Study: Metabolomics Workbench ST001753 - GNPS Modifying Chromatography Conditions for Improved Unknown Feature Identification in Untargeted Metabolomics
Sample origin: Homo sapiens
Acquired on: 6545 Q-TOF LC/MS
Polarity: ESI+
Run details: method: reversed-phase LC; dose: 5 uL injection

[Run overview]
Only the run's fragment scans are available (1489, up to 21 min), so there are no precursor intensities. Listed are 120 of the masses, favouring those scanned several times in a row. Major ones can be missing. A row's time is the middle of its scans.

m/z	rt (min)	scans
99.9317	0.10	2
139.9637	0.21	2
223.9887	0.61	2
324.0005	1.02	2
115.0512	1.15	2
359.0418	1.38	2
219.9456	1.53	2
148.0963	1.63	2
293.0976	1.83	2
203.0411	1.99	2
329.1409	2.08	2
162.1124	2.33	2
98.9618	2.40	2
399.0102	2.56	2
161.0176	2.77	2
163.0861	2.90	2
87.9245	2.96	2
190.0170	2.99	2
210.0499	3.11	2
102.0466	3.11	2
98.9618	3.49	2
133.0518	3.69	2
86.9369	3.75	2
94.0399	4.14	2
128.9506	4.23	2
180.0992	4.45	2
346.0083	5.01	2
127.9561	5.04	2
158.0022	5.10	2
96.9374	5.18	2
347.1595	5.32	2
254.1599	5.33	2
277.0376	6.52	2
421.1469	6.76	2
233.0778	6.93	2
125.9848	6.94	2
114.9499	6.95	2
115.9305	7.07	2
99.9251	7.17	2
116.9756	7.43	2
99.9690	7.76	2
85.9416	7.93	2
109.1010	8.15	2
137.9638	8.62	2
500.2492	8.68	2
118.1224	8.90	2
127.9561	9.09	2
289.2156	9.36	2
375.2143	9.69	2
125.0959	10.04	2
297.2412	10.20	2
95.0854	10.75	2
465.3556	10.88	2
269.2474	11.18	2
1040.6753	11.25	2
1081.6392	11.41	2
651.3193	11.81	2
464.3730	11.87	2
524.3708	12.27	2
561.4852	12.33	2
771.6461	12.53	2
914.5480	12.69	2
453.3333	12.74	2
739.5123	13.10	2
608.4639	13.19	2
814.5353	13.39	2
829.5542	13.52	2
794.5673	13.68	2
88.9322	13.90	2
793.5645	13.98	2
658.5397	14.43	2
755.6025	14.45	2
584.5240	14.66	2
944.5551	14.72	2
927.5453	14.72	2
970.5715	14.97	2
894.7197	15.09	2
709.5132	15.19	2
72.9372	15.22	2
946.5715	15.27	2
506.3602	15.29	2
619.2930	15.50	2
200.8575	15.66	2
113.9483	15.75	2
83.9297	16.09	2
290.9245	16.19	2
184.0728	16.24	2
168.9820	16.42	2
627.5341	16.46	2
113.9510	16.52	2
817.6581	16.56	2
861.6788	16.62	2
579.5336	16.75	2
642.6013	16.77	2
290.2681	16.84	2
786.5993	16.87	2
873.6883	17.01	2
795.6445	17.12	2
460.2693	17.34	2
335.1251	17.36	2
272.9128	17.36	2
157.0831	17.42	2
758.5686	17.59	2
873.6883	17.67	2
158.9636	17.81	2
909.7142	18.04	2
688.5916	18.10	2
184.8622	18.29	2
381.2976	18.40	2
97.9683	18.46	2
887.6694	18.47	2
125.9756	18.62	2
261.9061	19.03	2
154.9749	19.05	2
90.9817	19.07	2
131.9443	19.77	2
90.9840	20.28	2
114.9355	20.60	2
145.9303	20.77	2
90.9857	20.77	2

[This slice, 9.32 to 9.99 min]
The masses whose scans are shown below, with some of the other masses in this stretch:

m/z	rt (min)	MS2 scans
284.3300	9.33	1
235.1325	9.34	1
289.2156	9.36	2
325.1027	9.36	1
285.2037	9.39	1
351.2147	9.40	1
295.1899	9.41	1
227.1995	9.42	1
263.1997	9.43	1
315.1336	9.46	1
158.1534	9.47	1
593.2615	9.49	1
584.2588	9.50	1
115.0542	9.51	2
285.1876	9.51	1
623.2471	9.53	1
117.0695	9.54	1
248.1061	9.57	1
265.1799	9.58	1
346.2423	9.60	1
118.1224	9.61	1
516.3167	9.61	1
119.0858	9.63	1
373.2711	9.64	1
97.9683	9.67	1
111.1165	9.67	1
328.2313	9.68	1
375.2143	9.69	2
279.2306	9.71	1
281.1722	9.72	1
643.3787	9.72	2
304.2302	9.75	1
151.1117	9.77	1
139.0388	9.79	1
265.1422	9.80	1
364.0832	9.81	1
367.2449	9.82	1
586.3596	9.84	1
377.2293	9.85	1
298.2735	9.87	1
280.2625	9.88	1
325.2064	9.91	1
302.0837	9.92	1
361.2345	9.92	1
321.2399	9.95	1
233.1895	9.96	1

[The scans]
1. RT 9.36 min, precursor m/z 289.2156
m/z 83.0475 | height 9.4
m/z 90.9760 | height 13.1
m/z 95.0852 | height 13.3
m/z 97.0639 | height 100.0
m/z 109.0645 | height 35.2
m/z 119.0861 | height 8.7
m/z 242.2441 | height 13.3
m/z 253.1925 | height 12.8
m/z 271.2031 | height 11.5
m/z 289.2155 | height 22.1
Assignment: Composition C19H29O2+; not identified further. (p = 1.00). Likely class: Steroids and steroid derivatives.
Candidates for C19H28O2 [M+H]+, with the chance of each: CC12CCCC1C1C(O)CC3=CC(=O)CCC3(C)C1CC2: 5% | Benorterone, CC12CCC(=O)C=C1CC1C2CCC2(C)C1CCC2(C)O: 4% | CC12CCCC1C1(O)CCC3=CC(=O)CCC3(C)C1CC2: 3% | something else: 88%
Assigned peaks: 289.2155: precursor | 119.0861: C9H11+ loss of C10H18O2 | 109.0645: C7H9O+ loss of C12H20O | 97.0639: C6H9O+ loss of C13H20O | 95.0852: C7H11+ loss of C12H18O2

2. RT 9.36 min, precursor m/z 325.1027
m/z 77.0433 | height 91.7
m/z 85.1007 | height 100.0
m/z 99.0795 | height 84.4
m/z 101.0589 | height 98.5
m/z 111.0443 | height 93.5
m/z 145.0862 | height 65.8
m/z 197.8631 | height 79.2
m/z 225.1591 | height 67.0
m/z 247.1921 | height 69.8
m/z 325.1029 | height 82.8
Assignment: Low-mass fragments fit 85.1007 C6H13+. Formula: undetermined. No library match.

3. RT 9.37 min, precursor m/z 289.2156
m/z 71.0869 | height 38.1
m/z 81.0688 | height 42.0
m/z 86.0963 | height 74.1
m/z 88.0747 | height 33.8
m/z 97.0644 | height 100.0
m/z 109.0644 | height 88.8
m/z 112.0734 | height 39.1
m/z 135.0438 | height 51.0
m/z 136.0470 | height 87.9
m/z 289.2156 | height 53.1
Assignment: Low-mass fragments fit 88.0747 C4H10NO+, 86.0963 C5H12N+. Commonly read as 86.0963 (leucine or isoleucine immonium), though other structures fit. Formula: undetermined. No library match.

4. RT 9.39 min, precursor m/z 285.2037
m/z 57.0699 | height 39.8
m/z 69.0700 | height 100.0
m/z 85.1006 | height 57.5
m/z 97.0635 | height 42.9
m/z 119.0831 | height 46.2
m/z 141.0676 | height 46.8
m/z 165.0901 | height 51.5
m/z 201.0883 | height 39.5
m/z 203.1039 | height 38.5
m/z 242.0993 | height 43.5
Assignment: Low-mass fragments fit 85.1006 C6H13+, 69.0700 C5H9+, 57.0699 C4H9+. Formula: undetermined. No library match.

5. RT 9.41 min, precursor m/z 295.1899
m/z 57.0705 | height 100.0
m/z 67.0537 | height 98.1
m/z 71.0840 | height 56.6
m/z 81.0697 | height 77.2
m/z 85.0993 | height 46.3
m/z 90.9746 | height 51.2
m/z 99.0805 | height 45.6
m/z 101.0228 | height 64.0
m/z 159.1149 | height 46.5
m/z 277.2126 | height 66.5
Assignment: Composition C17H27O4+; not identified further. Much of the strong signal is not assigned to this ion.

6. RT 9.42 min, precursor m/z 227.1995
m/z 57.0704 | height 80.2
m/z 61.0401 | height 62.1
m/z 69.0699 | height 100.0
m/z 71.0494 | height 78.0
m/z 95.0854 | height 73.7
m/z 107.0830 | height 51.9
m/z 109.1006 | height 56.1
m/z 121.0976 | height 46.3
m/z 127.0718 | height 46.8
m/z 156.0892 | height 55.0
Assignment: Tentative composition C14H27O2+. Much of the strong signal is not assigned to this ion.

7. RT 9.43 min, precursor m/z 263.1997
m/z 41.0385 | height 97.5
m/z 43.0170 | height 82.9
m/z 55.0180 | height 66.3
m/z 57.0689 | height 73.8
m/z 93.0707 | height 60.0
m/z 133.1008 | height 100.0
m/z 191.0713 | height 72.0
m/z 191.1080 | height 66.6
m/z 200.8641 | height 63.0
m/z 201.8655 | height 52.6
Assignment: Tentative composition C17H27O2+.

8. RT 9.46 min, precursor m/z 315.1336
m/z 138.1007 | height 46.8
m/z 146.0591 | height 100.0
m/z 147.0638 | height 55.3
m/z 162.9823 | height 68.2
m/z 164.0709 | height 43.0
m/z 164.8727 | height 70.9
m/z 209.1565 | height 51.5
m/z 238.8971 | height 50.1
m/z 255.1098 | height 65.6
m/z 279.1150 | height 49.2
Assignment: Ion C17H19N2O4+, likely [M+H]+ of C17H18N2O4; structure open.

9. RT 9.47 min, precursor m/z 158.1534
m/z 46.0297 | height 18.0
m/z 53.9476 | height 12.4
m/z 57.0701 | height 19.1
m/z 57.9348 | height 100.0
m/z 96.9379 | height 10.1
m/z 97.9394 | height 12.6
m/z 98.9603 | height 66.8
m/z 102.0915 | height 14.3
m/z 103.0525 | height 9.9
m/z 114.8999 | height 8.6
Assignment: Tentative composition C9H20NO+. The call may need more than this one scan. Much of the strong signal is not assigned to this ion.

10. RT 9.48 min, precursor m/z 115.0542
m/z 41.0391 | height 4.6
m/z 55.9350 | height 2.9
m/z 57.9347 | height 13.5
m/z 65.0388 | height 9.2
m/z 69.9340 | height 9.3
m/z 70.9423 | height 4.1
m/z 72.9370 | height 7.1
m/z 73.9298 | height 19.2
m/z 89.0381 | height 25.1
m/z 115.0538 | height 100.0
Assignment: Composition C9H7+; not identified further.

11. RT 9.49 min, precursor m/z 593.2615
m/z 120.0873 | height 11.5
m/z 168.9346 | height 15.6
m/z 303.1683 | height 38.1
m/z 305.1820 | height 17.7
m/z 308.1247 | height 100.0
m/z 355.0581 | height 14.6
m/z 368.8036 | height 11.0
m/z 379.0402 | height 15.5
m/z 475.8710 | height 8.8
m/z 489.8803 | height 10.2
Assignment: Tentative composition C31H37N4O8+. (p = 0.60).
Assigned peaks: 355.0581: C17H11N2O7+ | 308.1247: C14H18N3O5+ | 305.1820: C12H25N4O5+ | 303.1683: C17H23N2O3+

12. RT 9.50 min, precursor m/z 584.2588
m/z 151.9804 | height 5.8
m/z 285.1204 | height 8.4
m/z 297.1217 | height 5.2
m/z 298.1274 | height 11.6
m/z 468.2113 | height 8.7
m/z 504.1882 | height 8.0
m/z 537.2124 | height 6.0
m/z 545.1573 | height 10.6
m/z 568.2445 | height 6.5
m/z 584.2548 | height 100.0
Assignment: Formula: undetermined. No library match.

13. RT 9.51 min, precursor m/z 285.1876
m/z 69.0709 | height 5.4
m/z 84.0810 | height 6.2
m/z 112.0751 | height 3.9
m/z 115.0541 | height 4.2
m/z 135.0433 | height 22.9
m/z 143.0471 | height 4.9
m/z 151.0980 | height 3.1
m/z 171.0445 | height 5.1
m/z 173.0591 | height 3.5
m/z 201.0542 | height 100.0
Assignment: Tentative composition C16H29O2S+. Another ion of the same compound would help confirm this. Much of the strong signal is not assigned to this ion.

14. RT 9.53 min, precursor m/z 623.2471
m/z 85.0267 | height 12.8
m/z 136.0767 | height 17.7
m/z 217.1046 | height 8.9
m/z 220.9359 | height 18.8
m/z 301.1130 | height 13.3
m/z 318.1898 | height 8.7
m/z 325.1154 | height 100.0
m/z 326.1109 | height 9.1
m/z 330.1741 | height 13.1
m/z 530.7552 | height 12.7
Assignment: Tentative composition C33H36N4NaO7+. Another ion of the same compound would help confirm this. (p = 0.77).
Assigned peaks: 136.0767: C8H10NO+ | 85.0267: C2H6NaO2+

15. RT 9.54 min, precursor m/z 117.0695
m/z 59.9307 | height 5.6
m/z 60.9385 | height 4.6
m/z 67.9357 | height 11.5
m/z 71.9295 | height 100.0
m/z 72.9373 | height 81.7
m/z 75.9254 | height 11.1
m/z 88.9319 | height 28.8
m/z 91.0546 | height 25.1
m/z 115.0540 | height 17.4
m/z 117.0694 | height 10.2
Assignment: Low-mass fragments fit 115.0540 C9H7+, 91.0546 C7H7+. Commonly read as 91.0546 (benzyl or tropylium), though other structures fit. Formula: undetermined. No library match.

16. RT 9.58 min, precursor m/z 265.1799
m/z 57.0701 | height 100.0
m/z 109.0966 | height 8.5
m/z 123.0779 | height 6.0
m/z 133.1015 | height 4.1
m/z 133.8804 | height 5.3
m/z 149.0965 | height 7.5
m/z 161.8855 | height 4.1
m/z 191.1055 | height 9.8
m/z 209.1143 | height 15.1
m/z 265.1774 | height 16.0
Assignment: Ion C16H25O3+, likely [M+H]+ of C16H24O3; structure open. (p = 0.93).
Candidates for C16H24O3 [M+H]+, with the chance of each: 2-(3,5-ditert-butyl-4-hydroxyphenyl)acetic acid, CC(C)(C)c1cc(CC(=O)O)cc(C(C)(C)C)c1O: 16% | 1-(3,5-ditert-butyl-4-hydroxyphenyl)-2-hydroxyethanone, CC(C)(C)c1cc(C(=O)CO)cc(C(C)(C)C)c1O (in silico): 3% | something else: 81%
Assigned peaks: 265.1774: precursor | 191.1055: C12H15O2+ loss of C4H10O | 149.0965: C10H13O+ loss of C6H12O2 | 133.1015: C10H13+ loss of C6H12O3 | 57.0701: C4H9+

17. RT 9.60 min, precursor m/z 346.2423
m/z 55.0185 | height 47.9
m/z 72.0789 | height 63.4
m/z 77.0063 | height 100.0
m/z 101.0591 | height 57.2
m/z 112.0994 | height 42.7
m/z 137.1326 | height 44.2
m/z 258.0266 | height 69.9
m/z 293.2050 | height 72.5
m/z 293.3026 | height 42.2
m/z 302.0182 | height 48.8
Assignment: Low-mass fragments fit 137.1326 C10H17+, 55.0185 C3H3O+. Formula: undetermined. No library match.

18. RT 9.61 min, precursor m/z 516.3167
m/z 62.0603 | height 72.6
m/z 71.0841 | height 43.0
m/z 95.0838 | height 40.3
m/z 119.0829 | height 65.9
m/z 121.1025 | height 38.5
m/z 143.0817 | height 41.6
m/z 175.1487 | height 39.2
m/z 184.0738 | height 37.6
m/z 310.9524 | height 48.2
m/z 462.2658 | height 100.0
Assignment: Low-mass fragments fit 62.0603 C2H8NO+. Formula: undetermined. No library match.

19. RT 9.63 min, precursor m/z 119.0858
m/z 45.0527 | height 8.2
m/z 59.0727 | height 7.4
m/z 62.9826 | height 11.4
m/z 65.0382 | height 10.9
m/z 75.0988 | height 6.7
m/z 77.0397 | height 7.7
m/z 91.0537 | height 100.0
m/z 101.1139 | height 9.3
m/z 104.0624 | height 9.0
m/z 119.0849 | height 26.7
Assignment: Composition C9H11+; not identified further. (p = 0.99).
Assigned peaks: 119.0849: precursor | 91.0537: C7H7+ loss of C2H4 | 77.0397: C6H5+ loss of C3H6 | 65.0382: C5H5+ loss of C4H6

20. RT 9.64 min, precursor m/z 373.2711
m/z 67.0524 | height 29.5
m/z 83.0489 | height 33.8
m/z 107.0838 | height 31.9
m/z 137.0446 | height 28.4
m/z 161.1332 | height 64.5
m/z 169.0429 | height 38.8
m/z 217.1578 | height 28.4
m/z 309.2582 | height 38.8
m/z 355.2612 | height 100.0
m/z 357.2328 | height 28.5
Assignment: Losses from the precursor: H2O to 355.2612. Low-mass fragments fit 161.1332 C12H17+. Formula: undetermined. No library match.

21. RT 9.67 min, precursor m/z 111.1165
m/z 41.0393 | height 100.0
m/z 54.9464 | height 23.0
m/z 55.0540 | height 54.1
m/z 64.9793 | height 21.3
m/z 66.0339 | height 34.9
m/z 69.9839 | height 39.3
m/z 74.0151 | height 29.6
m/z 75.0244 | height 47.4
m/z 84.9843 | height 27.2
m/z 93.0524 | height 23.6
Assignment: Tentative composition C8H15+. Much of the strong signal is not assigned to this ion.

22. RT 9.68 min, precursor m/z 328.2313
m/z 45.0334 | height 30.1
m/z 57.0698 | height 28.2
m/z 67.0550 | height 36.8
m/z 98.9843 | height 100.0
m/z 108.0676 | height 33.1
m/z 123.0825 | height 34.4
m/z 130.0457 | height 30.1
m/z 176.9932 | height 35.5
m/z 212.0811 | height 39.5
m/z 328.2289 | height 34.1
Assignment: Low-mass fragments fit 67.0550 C5H7+, 57.0698 C4H9+, 45.0334 C2H5O+. Formula: undetermined. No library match.

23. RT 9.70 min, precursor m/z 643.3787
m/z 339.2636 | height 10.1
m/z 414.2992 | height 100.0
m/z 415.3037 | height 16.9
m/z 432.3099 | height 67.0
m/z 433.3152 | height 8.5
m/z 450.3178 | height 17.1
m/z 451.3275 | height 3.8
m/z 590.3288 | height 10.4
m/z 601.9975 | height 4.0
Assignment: Ion C32H55N2O11+, likely [M+NH4]+ of C32H51NO11; structure open. (p = 0.93). Likely class: Steroids and steroid derivatives.
Candidates for C32H51NO11 [M+NH4]+, with the chance of each: Glycochenodeoxycholic acid 3-glucuronide, CC(CCC(=O)NCC(=O)O)C1CCC2C3C(O)CC4CC(OC5OC(C(=O)O)C(O)C(O)C5O)CCC4(C)C3CCC12C: 50% | CC(CCC(=O)NCC(=O)O)C1CCC2C3CCC4CC(OC5OC(C(=O)O)C(O)C(O)C5O)CCC4(C)C3CC(O)C12C (in silico): 3% | something else: 47%
Assigned peaks: 590.3288: C32H48NO9+ loss of 2 H2O + NH3 | 432.3099: C26H42NO4+ | 414.2992: C26H40NO3+ | 339.2636: C19H35N2O3+

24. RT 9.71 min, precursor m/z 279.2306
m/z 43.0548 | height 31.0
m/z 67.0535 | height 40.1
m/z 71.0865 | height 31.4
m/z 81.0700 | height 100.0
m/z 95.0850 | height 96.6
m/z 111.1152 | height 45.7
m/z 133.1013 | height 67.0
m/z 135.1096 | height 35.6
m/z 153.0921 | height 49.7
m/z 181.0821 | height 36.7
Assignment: Low-mass fragments fit 133.1013 C10H13+, 95.0850 C7H11+, 81.0700 C6H9+, 71.0865 C5H11+, 43.0548 C3H7+. Tentative formulas, best first: C18H31O2+, score 0.23. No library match.

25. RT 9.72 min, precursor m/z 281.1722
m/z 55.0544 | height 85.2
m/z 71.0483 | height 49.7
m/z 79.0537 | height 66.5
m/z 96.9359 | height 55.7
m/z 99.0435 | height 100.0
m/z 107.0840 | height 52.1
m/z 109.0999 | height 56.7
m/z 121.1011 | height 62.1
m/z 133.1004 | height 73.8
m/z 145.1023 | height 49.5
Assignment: Low-mass fragments fit 79.0537 C6H7+, 55.0544 C4H7+. Formula: undetermined. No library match.

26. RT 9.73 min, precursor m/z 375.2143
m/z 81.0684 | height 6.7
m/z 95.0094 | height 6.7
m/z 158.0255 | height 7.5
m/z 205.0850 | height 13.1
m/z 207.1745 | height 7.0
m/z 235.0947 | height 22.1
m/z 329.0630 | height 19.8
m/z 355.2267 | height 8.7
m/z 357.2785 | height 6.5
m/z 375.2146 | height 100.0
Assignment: Tentative composition C20H32NaO5+.

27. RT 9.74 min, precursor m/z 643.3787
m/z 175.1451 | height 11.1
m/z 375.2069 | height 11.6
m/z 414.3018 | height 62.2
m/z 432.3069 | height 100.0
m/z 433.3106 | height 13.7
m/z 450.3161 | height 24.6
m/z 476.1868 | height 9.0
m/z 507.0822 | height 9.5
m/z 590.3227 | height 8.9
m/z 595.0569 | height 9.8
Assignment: Ion C32H55N2O11+, likely [M+NH4]+ of C32H51NO11; structure open. (p = 0.74).
Assigned peaks: 414.3018: C26H40NO3+ | 175.1451: C8H19N2O2+

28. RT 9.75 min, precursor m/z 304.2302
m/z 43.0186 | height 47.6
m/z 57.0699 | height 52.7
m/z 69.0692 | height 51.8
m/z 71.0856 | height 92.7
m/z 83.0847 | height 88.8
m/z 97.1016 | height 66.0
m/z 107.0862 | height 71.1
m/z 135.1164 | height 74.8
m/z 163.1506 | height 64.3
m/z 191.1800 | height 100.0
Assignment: Low-mass fragments fit 97.1016 C7H13+, 83.0847 C6H11+, 71.0856 C5H11+, 69.0692 C5H9+, 57.0699 C4H9+, 43.0186 C2H3O+. Tentative formulas, best first: C16H34NO2S+, score 0.21. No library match.

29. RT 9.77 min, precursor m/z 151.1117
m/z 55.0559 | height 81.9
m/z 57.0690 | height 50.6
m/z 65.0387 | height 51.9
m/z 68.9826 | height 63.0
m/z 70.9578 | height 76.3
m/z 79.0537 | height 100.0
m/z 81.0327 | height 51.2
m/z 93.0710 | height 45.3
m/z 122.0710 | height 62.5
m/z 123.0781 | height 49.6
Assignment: Low-mass fragments fit 79.0537 C6H7+, 65.0387 C5H5+, 57.0690 C4H9+. Formula: undetermined. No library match.

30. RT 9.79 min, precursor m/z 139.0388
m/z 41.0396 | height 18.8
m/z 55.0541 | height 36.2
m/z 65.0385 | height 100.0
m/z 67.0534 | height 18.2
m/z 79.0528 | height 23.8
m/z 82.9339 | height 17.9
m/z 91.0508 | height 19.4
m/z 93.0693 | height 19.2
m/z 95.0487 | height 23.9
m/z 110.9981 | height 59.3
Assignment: Ion C7H7O3+, likely [M+H]+ of C7H6O3; structure open. (p = 0.76).
Assigned peaks: 95.0487: C6H7O+ loss of CO2 | 67.0534: C5H7+ loss of C2O3 | 65.0385: C5H5+ loss of C2H2O3 | 55.0541: C4H7+ loss of C3O3 | 41.0396: C3H5+ loss of C4H2O3

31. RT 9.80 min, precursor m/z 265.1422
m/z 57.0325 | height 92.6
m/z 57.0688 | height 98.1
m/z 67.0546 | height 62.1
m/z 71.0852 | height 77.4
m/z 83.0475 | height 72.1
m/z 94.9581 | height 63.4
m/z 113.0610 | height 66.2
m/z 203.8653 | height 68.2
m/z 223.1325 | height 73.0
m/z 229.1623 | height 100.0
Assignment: Losses from the precursor: C2H2O to 223.1325. Low-mass fragments fit 71.0852 C5H11+, 67.0546 C5H7+, 57.0688 C4H9+, 57.0325 C3H5O+. Formula: undetermined. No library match.

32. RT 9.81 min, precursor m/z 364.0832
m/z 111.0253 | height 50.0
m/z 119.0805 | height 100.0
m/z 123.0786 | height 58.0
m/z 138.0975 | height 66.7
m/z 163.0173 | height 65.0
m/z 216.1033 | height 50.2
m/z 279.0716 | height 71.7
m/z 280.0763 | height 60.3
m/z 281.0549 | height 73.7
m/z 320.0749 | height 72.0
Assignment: Low-mass fragments fit 119.0805 C4H11N2O2+. Formula: undetermined. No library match.

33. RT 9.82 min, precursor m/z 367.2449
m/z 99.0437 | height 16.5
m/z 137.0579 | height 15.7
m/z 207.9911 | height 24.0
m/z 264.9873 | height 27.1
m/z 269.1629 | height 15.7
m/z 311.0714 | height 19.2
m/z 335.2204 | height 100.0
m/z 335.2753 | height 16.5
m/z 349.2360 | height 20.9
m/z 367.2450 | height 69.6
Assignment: Formula: undetermined. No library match.

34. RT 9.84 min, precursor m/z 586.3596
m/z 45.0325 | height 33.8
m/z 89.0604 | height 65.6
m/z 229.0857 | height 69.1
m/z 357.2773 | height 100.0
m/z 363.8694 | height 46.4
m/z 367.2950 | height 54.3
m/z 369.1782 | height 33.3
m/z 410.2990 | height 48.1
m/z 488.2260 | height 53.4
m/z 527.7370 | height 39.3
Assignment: Tentative composition C30H52NO10+.

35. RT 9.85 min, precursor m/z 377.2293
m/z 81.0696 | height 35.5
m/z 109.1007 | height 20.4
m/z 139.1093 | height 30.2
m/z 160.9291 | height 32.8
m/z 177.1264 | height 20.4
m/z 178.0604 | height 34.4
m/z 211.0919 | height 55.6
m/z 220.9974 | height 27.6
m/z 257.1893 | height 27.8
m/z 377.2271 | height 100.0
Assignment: Low-mass fragments fit 109.1007 C8H13+, 81.0696 C6H9+. Formula: undetermined. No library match.

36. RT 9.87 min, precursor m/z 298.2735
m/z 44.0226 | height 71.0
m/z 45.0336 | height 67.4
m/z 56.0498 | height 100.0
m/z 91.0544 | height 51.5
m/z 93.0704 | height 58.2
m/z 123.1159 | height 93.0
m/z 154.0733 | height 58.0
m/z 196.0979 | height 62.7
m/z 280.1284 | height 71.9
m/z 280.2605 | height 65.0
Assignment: Composition C18H36NO2+; not identified further.

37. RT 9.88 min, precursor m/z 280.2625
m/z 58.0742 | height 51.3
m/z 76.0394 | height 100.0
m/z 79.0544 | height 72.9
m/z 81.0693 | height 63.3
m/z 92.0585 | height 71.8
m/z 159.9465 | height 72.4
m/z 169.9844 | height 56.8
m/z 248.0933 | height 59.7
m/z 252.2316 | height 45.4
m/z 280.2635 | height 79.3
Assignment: Tentative composition C18H34NO+. Another ion of the same compound would help confirm this. Much of the strong signal is not assigned to this ion.

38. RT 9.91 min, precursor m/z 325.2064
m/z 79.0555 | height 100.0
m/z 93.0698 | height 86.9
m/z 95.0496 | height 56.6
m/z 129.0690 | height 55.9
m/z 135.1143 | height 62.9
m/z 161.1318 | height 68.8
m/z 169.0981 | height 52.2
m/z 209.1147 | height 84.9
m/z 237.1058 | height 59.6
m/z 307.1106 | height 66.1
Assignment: Low-mass fragments fit 95.0496 C6H7O+, 93.0698 C7H9+. Formula: undetermined. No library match.

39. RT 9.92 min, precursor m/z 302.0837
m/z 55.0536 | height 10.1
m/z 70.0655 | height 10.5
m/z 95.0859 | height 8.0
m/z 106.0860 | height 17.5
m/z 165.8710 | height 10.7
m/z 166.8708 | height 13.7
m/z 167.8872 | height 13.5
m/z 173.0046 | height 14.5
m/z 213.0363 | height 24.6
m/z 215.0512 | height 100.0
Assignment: Low-mass fragments fit 106.0860 C4H12NO2+, 95.0859 C7H11+, 70.0655 C4H8N+, 55.0536 C4H7+. Tentative formulas, best first: C16H16NO3S+, score 0.33. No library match.

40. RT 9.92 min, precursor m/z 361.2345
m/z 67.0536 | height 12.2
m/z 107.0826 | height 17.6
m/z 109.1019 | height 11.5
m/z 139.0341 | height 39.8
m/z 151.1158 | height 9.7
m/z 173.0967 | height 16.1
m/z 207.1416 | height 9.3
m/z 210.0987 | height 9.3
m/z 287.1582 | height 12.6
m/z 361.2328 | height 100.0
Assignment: Tentative composition C20H34NaO4+.

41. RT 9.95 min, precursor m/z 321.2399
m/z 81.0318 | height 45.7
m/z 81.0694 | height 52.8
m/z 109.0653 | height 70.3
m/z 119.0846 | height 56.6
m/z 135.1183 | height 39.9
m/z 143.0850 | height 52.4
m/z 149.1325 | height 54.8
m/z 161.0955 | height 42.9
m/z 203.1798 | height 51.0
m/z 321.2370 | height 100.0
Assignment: Tentative composition C18H34NaO3+.

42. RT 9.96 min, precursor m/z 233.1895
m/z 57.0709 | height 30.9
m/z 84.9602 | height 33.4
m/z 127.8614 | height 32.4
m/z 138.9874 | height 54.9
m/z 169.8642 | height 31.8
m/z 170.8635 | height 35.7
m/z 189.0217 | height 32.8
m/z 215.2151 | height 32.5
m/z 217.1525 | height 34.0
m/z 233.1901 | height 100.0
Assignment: Tentative composition C16H25O+. Much of the strong signal is not assigned to this ion.

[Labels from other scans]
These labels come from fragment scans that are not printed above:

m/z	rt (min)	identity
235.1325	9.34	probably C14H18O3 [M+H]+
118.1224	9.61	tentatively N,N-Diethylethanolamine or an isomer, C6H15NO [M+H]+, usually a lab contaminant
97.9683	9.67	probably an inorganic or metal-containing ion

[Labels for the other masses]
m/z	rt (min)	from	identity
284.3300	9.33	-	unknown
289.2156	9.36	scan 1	C19H29O2+
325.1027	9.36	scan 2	unknown
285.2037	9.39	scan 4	unknown
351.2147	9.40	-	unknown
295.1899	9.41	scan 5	probably C17H27O4+ (the spectrum may be mixed)
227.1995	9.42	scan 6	tentatively C14H27O2+ (the spectrum may be mixed)
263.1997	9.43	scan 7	tentatively C17H27O2+
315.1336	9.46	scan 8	probably C17H18N2O4 [M+H]+
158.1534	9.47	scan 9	tentatively C9H20NO+ (the spectrum may be mixed)
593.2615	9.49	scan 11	tentatively C31H37N4O8+
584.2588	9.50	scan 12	unknown
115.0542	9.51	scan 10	probably C9H7+
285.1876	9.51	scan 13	tentatively C16H29O2S+ (the spectrum may be mixed)
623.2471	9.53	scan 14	tentatively C33H36N4NaO7+
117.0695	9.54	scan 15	unknown
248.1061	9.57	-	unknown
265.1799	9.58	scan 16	probably C16H24O3 [M+H]+
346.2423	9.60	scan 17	unknown
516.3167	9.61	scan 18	unknown
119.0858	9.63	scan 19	C9H11+
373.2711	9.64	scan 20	unknown
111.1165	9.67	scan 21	tentatively C8H15+ (the spectrum may be mixed)
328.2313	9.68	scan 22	unknown
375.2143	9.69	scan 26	tentatively C20H32NaO5+
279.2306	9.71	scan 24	unknown
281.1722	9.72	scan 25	unknown
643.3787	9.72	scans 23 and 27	probably C32H51NO11 [M+NH4]+
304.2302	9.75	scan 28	unknown
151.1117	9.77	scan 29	unknown
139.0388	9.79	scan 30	probably C7H6O3 [M+H]+
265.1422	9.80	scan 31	unknown
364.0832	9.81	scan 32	unknown
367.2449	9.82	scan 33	unknown
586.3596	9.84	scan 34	tentatively C30H52NO10+
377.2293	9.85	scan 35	unknown
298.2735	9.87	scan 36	probably C18H36NO2+
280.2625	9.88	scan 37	tentatively C18H34NO+ (the spectrum may be mixed)
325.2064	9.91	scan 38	unknown
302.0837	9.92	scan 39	unknown
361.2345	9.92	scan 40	tentatively C20H34NaO4+
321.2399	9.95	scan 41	tentatively C18H34NaO3+
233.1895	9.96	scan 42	tentatively C16H25O+ (the spectrum may be mixed)